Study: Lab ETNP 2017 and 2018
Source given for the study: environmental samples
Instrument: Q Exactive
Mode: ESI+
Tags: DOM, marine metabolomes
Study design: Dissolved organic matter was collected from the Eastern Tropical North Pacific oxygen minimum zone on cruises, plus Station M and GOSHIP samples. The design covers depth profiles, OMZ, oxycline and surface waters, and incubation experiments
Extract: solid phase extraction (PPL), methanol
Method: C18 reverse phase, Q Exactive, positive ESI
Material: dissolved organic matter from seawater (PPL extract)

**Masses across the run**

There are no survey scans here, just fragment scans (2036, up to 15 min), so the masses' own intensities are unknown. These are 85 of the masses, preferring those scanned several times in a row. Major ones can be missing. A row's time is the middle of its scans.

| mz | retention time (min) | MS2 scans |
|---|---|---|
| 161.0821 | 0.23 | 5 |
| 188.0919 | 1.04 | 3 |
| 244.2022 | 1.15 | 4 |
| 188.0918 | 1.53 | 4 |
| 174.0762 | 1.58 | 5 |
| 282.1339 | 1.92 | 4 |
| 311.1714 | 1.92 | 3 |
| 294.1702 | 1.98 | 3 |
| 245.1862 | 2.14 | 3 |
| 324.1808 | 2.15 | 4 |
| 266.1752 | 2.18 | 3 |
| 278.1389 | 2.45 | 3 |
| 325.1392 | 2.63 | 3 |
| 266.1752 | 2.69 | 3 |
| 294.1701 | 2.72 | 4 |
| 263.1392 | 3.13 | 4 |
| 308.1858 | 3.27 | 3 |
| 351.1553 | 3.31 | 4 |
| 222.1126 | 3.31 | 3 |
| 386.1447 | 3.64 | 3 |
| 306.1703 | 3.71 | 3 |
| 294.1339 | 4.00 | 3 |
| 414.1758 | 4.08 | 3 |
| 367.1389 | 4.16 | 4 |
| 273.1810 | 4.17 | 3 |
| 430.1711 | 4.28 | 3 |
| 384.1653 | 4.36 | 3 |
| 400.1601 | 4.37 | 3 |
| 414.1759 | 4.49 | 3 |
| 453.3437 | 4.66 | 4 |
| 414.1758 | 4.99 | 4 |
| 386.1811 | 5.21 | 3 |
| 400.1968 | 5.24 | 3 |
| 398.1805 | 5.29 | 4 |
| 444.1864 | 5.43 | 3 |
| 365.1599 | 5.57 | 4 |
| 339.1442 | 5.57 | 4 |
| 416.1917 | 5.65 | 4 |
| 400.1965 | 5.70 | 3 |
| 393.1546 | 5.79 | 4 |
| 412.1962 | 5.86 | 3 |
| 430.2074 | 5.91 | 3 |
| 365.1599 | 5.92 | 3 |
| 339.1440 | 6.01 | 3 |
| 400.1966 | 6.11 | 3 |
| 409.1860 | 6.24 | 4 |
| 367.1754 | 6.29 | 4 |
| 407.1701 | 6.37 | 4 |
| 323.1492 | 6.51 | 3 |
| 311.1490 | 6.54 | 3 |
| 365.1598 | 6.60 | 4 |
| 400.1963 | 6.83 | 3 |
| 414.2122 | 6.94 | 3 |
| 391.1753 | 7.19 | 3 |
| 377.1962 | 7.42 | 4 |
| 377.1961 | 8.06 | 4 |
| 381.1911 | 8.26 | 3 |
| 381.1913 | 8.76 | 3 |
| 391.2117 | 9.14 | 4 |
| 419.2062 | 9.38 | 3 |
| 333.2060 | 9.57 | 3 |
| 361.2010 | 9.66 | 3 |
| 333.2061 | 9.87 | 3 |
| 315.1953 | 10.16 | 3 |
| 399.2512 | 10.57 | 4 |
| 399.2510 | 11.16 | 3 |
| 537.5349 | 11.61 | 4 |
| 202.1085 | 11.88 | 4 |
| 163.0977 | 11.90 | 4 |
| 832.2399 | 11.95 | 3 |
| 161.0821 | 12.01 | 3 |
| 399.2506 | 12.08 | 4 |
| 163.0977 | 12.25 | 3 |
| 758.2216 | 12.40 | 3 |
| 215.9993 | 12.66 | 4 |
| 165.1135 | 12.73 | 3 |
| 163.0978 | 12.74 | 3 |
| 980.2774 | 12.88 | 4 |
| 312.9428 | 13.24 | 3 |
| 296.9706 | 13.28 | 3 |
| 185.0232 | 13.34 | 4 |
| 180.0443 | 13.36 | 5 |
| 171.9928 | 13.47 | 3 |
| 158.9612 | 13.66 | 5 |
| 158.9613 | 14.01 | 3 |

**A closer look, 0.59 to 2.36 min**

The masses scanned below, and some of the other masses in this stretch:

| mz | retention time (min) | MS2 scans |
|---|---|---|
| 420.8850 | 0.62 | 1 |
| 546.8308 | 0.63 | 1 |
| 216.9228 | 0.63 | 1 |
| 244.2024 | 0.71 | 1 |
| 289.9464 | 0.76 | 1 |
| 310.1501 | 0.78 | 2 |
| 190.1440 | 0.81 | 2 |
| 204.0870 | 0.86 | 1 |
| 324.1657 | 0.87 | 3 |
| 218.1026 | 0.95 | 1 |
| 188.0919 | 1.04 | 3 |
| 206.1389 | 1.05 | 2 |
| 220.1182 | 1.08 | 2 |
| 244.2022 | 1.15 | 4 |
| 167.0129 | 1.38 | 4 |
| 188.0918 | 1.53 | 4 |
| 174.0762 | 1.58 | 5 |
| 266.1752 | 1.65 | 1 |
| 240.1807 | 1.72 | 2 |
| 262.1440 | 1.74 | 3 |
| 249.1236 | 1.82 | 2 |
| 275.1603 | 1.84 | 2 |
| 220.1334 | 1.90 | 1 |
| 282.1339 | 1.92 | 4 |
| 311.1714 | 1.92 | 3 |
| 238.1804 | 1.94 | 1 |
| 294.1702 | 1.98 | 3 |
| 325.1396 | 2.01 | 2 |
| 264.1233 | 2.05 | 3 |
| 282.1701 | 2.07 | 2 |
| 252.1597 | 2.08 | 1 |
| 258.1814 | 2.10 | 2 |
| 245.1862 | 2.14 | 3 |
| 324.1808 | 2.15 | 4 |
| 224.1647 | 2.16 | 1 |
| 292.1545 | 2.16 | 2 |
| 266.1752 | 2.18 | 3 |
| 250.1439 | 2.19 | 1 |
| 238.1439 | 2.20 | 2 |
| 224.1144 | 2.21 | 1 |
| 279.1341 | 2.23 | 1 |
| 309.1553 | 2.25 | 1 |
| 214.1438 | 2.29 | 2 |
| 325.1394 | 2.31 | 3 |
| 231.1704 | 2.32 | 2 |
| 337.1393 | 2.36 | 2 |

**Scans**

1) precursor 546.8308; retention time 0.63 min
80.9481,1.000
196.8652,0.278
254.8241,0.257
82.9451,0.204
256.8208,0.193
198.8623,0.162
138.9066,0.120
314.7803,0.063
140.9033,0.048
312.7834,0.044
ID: Reads as inorganic or metal-containing ion.

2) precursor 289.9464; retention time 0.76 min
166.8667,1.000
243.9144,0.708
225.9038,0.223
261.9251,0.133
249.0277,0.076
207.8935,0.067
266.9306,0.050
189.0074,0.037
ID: Reads as inorganic or metal-containing ion.

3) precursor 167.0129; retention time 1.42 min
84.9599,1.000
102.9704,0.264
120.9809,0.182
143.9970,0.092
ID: Reads as inorganic or metal-containing ion.

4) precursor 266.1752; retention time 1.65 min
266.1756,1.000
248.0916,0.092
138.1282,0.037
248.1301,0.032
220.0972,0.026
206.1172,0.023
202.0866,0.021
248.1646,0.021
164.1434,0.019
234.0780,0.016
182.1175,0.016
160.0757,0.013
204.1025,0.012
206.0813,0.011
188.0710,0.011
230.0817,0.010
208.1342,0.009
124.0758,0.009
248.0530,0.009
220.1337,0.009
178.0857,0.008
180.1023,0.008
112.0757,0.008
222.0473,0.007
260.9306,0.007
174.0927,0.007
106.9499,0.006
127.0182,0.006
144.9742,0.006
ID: The ion is C15H24NO3+. A better scan would help confirm this.

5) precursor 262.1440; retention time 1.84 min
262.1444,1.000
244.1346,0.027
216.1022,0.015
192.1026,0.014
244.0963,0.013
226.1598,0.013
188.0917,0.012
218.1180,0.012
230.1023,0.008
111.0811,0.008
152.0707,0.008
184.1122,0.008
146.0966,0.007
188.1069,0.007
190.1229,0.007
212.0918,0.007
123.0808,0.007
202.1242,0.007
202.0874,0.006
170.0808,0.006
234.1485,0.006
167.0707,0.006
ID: The ion is C15H20NO3+.
Peak formulas, by exact mass:
262.1444 C15H20NO3+ (precursor)
234.1485 C14H20NO2+
218.1180 C13H16NO2+
216.1022 C13H14NO2+
202.0874 C12H12NO2+
192.1026 C11H14NO2+
190.1229 C12H16NO+
188.1069 C12H14NO+
184.1122 C13H14N+
170.0808 C8H12NO3+
167.0707 C9H11O3+
152.0707 C8H10NO2+
146.0966 C10H12N+
123.0808 C8H11O+
111.0811 C7H11O+

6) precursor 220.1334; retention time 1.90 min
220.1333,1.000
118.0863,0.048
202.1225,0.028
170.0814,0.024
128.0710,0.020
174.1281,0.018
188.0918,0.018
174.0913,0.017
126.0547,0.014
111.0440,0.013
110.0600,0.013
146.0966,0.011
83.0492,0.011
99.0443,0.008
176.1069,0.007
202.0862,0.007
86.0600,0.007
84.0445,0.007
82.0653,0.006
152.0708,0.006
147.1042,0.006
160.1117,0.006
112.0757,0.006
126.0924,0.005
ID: Likely formula C13H17NO2 ([M+H]+, ion C13H18NO2+).
Peak formulas, by exact mass:
220.1333 C13H18NO2+ (precursor)
202.1225 C13H16NO+
176.1069 C11H14NO+
174.1281 C12H16N+
174.0913 C11H12NO+
160.1117 C11H14N+
152.0708 C8H10NO2+
147.1042 C10H13N+•
146.0966 C10H12N+
128.0710 C6H10NO2+
126.0924 C7H12NO+
126.0547 C6H8NO2+
118.0863 C5H12NO2+
112.0757 C6H10NO+
111.0440 C6H7O2+
110.0600 C6H8NO+
99.0443 C5H7O2+
86.0600 C4H8NO+
84.0445 C4H6NO+
83.0492 C5H7O+
82.0653 C5H8N+

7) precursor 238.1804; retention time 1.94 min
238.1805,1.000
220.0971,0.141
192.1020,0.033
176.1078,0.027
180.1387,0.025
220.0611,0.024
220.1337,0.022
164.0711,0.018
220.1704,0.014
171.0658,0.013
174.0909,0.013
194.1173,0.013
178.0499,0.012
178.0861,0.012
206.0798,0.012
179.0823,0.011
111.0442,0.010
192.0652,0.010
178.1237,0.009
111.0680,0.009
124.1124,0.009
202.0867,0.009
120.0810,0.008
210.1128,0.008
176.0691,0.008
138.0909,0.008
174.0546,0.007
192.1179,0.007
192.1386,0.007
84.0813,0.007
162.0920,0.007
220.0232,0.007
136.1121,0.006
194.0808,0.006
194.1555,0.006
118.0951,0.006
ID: Small ions: 124.1124 C8H14N+, 120.0810 C8H10N+, 111.0442 C6H7O2+. Formula: undetermined. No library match.

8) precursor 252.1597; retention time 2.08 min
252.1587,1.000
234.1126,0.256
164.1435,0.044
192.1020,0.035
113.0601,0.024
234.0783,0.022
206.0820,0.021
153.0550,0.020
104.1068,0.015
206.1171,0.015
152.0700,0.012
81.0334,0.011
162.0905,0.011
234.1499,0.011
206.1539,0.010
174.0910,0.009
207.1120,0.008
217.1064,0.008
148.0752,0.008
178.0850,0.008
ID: Ion formula probably C14H22NO3+.

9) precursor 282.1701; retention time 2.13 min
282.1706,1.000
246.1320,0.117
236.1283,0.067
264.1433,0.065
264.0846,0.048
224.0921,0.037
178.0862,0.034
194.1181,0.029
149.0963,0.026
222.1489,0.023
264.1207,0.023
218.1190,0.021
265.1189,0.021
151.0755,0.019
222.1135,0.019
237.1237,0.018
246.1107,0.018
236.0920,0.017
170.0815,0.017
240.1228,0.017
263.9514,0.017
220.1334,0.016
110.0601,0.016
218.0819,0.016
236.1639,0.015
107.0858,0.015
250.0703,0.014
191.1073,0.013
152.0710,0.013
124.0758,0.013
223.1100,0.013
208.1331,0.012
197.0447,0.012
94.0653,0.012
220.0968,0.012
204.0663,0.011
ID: Ion formula probably C15H24NO4+.

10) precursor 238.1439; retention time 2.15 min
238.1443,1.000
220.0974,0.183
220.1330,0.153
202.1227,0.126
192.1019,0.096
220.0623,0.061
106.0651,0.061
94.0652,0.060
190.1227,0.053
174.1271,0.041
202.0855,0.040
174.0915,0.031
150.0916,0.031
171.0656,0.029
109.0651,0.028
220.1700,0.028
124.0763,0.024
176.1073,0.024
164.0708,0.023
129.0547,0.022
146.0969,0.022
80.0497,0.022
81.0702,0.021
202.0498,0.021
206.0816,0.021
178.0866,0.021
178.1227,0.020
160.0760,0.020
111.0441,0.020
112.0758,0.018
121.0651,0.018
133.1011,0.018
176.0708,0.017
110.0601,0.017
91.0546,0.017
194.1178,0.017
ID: The ion is C13H20NO3+.
Peak formulas, by exact mass:
238.1443 C13H20NO3+ (precursor)
220.1330 C13H18NO2+
202.1227 C13H16NO+
194.1178 C11H16NO2+
192.1019 C11H14NO2+
190.1227 C12H16NO+
178.1227 C11H16NO+
178.0866 C10H12NO2+
176.1073 C11H14NO+
176.0708 C10H10NO2+
174.1271 C12H16N+
174.0915 C11H12NO+
164.0708 C9H10NO2+
160.0760 C10H10NO+
150.0916 C9H12NO+
146.0969 C10H12N+
133.1011 C10H13+
129.0547 C6H9O3+
124.0763 C7H10NO+
121.0651 C8H9O+
112.0758 C6H10NO+
111.0441 C6H7O2+
110.0601 C6H8NO+
109.0651 C7H9O+
106.0651 C7H8N+
94.0652 C6H8N+
91.0546 C7H7+
81.0702 C6H9+
80.0497 C5H6N+

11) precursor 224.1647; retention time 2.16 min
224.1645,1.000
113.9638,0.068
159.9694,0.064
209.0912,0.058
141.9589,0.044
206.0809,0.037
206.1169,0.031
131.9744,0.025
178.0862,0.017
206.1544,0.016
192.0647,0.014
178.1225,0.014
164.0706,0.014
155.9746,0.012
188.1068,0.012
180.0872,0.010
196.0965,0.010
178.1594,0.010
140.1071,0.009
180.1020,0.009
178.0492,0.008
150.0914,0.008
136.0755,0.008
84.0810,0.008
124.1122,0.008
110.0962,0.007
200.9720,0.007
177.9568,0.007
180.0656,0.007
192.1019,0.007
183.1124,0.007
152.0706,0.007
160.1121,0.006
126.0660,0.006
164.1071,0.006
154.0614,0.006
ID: Ion formula probably C13H22NO2+. A better scan would help confirm this.

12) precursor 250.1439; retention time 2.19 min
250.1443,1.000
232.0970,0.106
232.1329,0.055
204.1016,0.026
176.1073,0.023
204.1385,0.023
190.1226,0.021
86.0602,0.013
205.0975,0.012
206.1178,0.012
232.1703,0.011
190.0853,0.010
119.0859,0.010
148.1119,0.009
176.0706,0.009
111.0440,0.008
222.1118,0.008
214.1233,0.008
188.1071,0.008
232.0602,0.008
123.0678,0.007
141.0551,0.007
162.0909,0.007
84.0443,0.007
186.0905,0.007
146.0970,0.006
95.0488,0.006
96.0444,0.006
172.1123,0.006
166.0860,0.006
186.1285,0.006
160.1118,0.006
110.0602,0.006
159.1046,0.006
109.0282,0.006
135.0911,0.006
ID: The ion is C14H20NO3+.
Peak formulas, by exact mass:
250.1443 C14H20NO3+ (precursor)
232.1329 C14H18NO2+
222.1118 C12H16NO3+
214.1233 C14H16NO+
206.1178 C12H16NO2+
204.1385 C13H18NO+
204.1016 C12H14NO2+
190.1226 C12H16NO+
188.1071 C12H14NO+
186.1285 C13H16N+
186.0905 C12H12NO+
176.1073 C11H14NO+
176.0706 C10H10NO2+
172.1123 C12H14N+
166.0860 C9H12NO2+
162.0909 C10H12NO+
160.1118 C11H14N+
148.1119 C10H14N+
146.0970 C10H12N+
141.0551 C7H9O3+
119.0859 C9H11+
111.0440 C6H7O2+
110.0602 C6H8NO+
109.0282 C6H5O2+
96.0444 C5H6NO+
95.0488 C6H7O+
86.0602 C4H8NO+
84.0443 C4H6NO+

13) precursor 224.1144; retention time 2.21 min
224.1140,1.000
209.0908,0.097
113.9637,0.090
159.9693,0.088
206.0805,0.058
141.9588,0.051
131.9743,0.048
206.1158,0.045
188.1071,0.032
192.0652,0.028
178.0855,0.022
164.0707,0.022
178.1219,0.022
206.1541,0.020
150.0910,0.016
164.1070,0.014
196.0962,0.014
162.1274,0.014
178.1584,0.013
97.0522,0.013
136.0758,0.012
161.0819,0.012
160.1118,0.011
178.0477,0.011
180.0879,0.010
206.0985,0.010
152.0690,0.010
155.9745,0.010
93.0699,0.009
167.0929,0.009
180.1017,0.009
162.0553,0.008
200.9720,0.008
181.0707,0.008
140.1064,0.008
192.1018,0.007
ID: Ion formula probably C9H14N5O2+. The call may need more than this one scan.

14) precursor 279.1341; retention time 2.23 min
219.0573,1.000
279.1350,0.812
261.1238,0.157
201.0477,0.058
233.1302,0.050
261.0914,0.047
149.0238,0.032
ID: The ion is C14H19N2O4+. A better scan would help confirm this.

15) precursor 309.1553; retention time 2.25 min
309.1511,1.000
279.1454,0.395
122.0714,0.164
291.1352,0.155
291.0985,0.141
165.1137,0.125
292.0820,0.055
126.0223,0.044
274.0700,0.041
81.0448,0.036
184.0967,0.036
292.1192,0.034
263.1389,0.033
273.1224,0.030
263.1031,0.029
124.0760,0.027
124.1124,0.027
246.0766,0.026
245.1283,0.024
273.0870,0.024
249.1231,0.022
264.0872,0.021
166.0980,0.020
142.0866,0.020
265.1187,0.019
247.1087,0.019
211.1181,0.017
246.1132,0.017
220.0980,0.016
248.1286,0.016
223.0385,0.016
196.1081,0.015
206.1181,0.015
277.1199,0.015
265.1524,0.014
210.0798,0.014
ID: Precursor loses CH2O to 279.1454. Small ions: 166.0980 C8H12N3O+, 165.1137 C8H13N4+, 142.0866 C7H12NO2+, 124.1124 C8H14N+, 124.0760 C7H10NO+, 122.0714 C6H8N3+, 81.0448 C4H5N2+. Formula: undetermined. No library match.

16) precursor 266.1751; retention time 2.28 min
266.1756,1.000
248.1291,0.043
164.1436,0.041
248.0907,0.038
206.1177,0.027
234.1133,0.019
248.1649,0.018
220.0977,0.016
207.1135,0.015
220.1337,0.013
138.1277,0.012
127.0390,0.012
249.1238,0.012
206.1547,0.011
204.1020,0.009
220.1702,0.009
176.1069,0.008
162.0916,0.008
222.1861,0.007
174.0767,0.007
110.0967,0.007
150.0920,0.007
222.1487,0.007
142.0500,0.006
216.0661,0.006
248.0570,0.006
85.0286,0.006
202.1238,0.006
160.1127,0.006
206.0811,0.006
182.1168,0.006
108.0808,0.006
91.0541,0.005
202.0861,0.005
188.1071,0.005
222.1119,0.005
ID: Ion formula probably C15H24NO3+.
Peak formulas, by exact mass:
266.1756 C15H24NO3+ (precursor)
248.1649 C15H22NO2+
222.1861 C14H24NO+
222.1487 C13H20NO2+
222.1119 C12H16NO3+
220.1702 C14H22NO+
220.1337 C13H18NO2+
206.1547 C13H20NO+
206.1177 C12H16NO2+
204.1020 C12H14NO2+
188.1071 C12H14NO+
182.1168 C10H16NO2+
176.1069 C11H14NO+
164.1436 C11H18N+
162.0916 C10H12NO+
160.1127 C11H14N+
150.0920 C9H12NO+
142.0500 C6H8NO3+
138.1277 C9H16N+
127.0390 C6H7O3+
110.0967 C7H12N+
108.0808 C7H10N+
91.0541 C7H7+
85.0286 C4H5O2+

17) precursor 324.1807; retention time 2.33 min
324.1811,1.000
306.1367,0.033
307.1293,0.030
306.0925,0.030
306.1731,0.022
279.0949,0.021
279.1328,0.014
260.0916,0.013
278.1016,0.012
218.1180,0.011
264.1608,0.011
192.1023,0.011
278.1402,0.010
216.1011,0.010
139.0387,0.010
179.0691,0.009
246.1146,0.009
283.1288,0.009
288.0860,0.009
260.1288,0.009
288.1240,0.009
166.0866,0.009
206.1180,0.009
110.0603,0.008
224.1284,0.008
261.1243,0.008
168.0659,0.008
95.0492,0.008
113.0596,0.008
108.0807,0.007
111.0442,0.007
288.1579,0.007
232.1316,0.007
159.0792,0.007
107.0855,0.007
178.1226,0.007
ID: Ion formula probably C17H26NO5+.

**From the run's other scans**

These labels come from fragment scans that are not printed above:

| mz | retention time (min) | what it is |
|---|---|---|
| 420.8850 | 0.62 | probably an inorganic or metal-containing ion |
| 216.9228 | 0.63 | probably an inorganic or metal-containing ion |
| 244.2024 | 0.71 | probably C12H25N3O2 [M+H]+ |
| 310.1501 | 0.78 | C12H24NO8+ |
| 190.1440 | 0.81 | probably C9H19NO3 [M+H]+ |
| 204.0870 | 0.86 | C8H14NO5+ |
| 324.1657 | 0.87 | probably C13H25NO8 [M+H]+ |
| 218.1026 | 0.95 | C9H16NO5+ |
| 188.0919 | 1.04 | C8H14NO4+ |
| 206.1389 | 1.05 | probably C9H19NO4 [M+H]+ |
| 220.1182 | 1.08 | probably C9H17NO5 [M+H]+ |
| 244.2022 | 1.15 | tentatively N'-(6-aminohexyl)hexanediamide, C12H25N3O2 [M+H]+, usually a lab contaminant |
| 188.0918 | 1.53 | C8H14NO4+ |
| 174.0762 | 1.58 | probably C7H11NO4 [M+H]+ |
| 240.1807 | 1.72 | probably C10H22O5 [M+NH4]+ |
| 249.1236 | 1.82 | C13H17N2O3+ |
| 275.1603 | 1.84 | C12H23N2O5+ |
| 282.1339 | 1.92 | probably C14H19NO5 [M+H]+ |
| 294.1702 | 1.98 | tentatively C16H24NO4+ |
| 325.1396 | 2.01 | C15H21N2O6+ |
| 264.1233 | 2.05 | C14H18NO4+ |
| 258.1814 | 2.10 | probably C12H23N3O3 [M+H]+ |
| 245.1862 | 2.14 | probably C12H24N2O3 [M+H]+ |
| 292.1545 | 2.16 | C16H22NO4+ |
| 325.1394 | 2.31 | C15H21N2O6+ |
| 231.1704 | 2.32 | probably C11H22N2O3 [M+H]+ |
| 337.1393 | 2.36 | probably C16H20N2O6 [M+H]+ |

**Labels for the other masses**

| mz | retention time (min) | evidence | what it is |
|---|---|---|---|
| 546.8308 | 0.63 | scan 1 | probably an inorganic or metal-containing ion |
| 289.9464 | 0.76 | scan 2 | probably an inorganic or metal-containing ion |
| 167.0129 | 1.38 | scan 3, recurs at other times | probably an inorganic or metal-containing ion (perhaps background, or a peak's tail) |
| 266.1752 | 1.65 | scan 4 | probably C15H24NO3+ |
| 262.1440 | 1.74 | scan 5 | C15H20NO3+ |
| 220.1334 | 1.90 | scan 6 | probably C13H17NO2 [M+H]+ |
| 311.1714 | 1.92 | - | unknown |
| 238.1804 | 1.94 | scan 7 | unknown |
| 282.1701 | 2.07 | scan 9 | tentatively C15H24NO4+ |
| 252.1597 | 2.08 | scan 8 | tentatively C14H22NO3+ |
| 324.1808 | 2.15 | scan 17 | tentatively C17H26NO5+ |
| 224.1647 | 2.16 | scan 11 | tentatively C13H22NO2+ |
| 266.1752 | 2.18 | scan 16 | tentatively C15H24NO3+ |
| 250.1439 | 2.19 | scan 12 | C14H20NO3+ |
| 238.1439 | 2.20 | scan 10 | C13H20NO3+ |
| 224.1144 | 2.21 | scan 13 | tentatively C9H14N5O2+ |
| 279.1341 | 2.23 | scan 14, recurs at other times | probably C14H19N2O4+ (perhaps background, or a peak's tail) |
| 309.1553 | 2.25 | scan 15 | unknown |
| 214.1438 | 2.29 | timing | probably [M+H-NH3]+ of the molecule that gives 231.1704 (C11H22N2O3) |

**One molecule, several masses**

- At 2.32 min, 2 masses probably come from one molecule, C11H22N2O3: 231.1704 [M+H]+ and 214.1438 [M+H-NH3]+.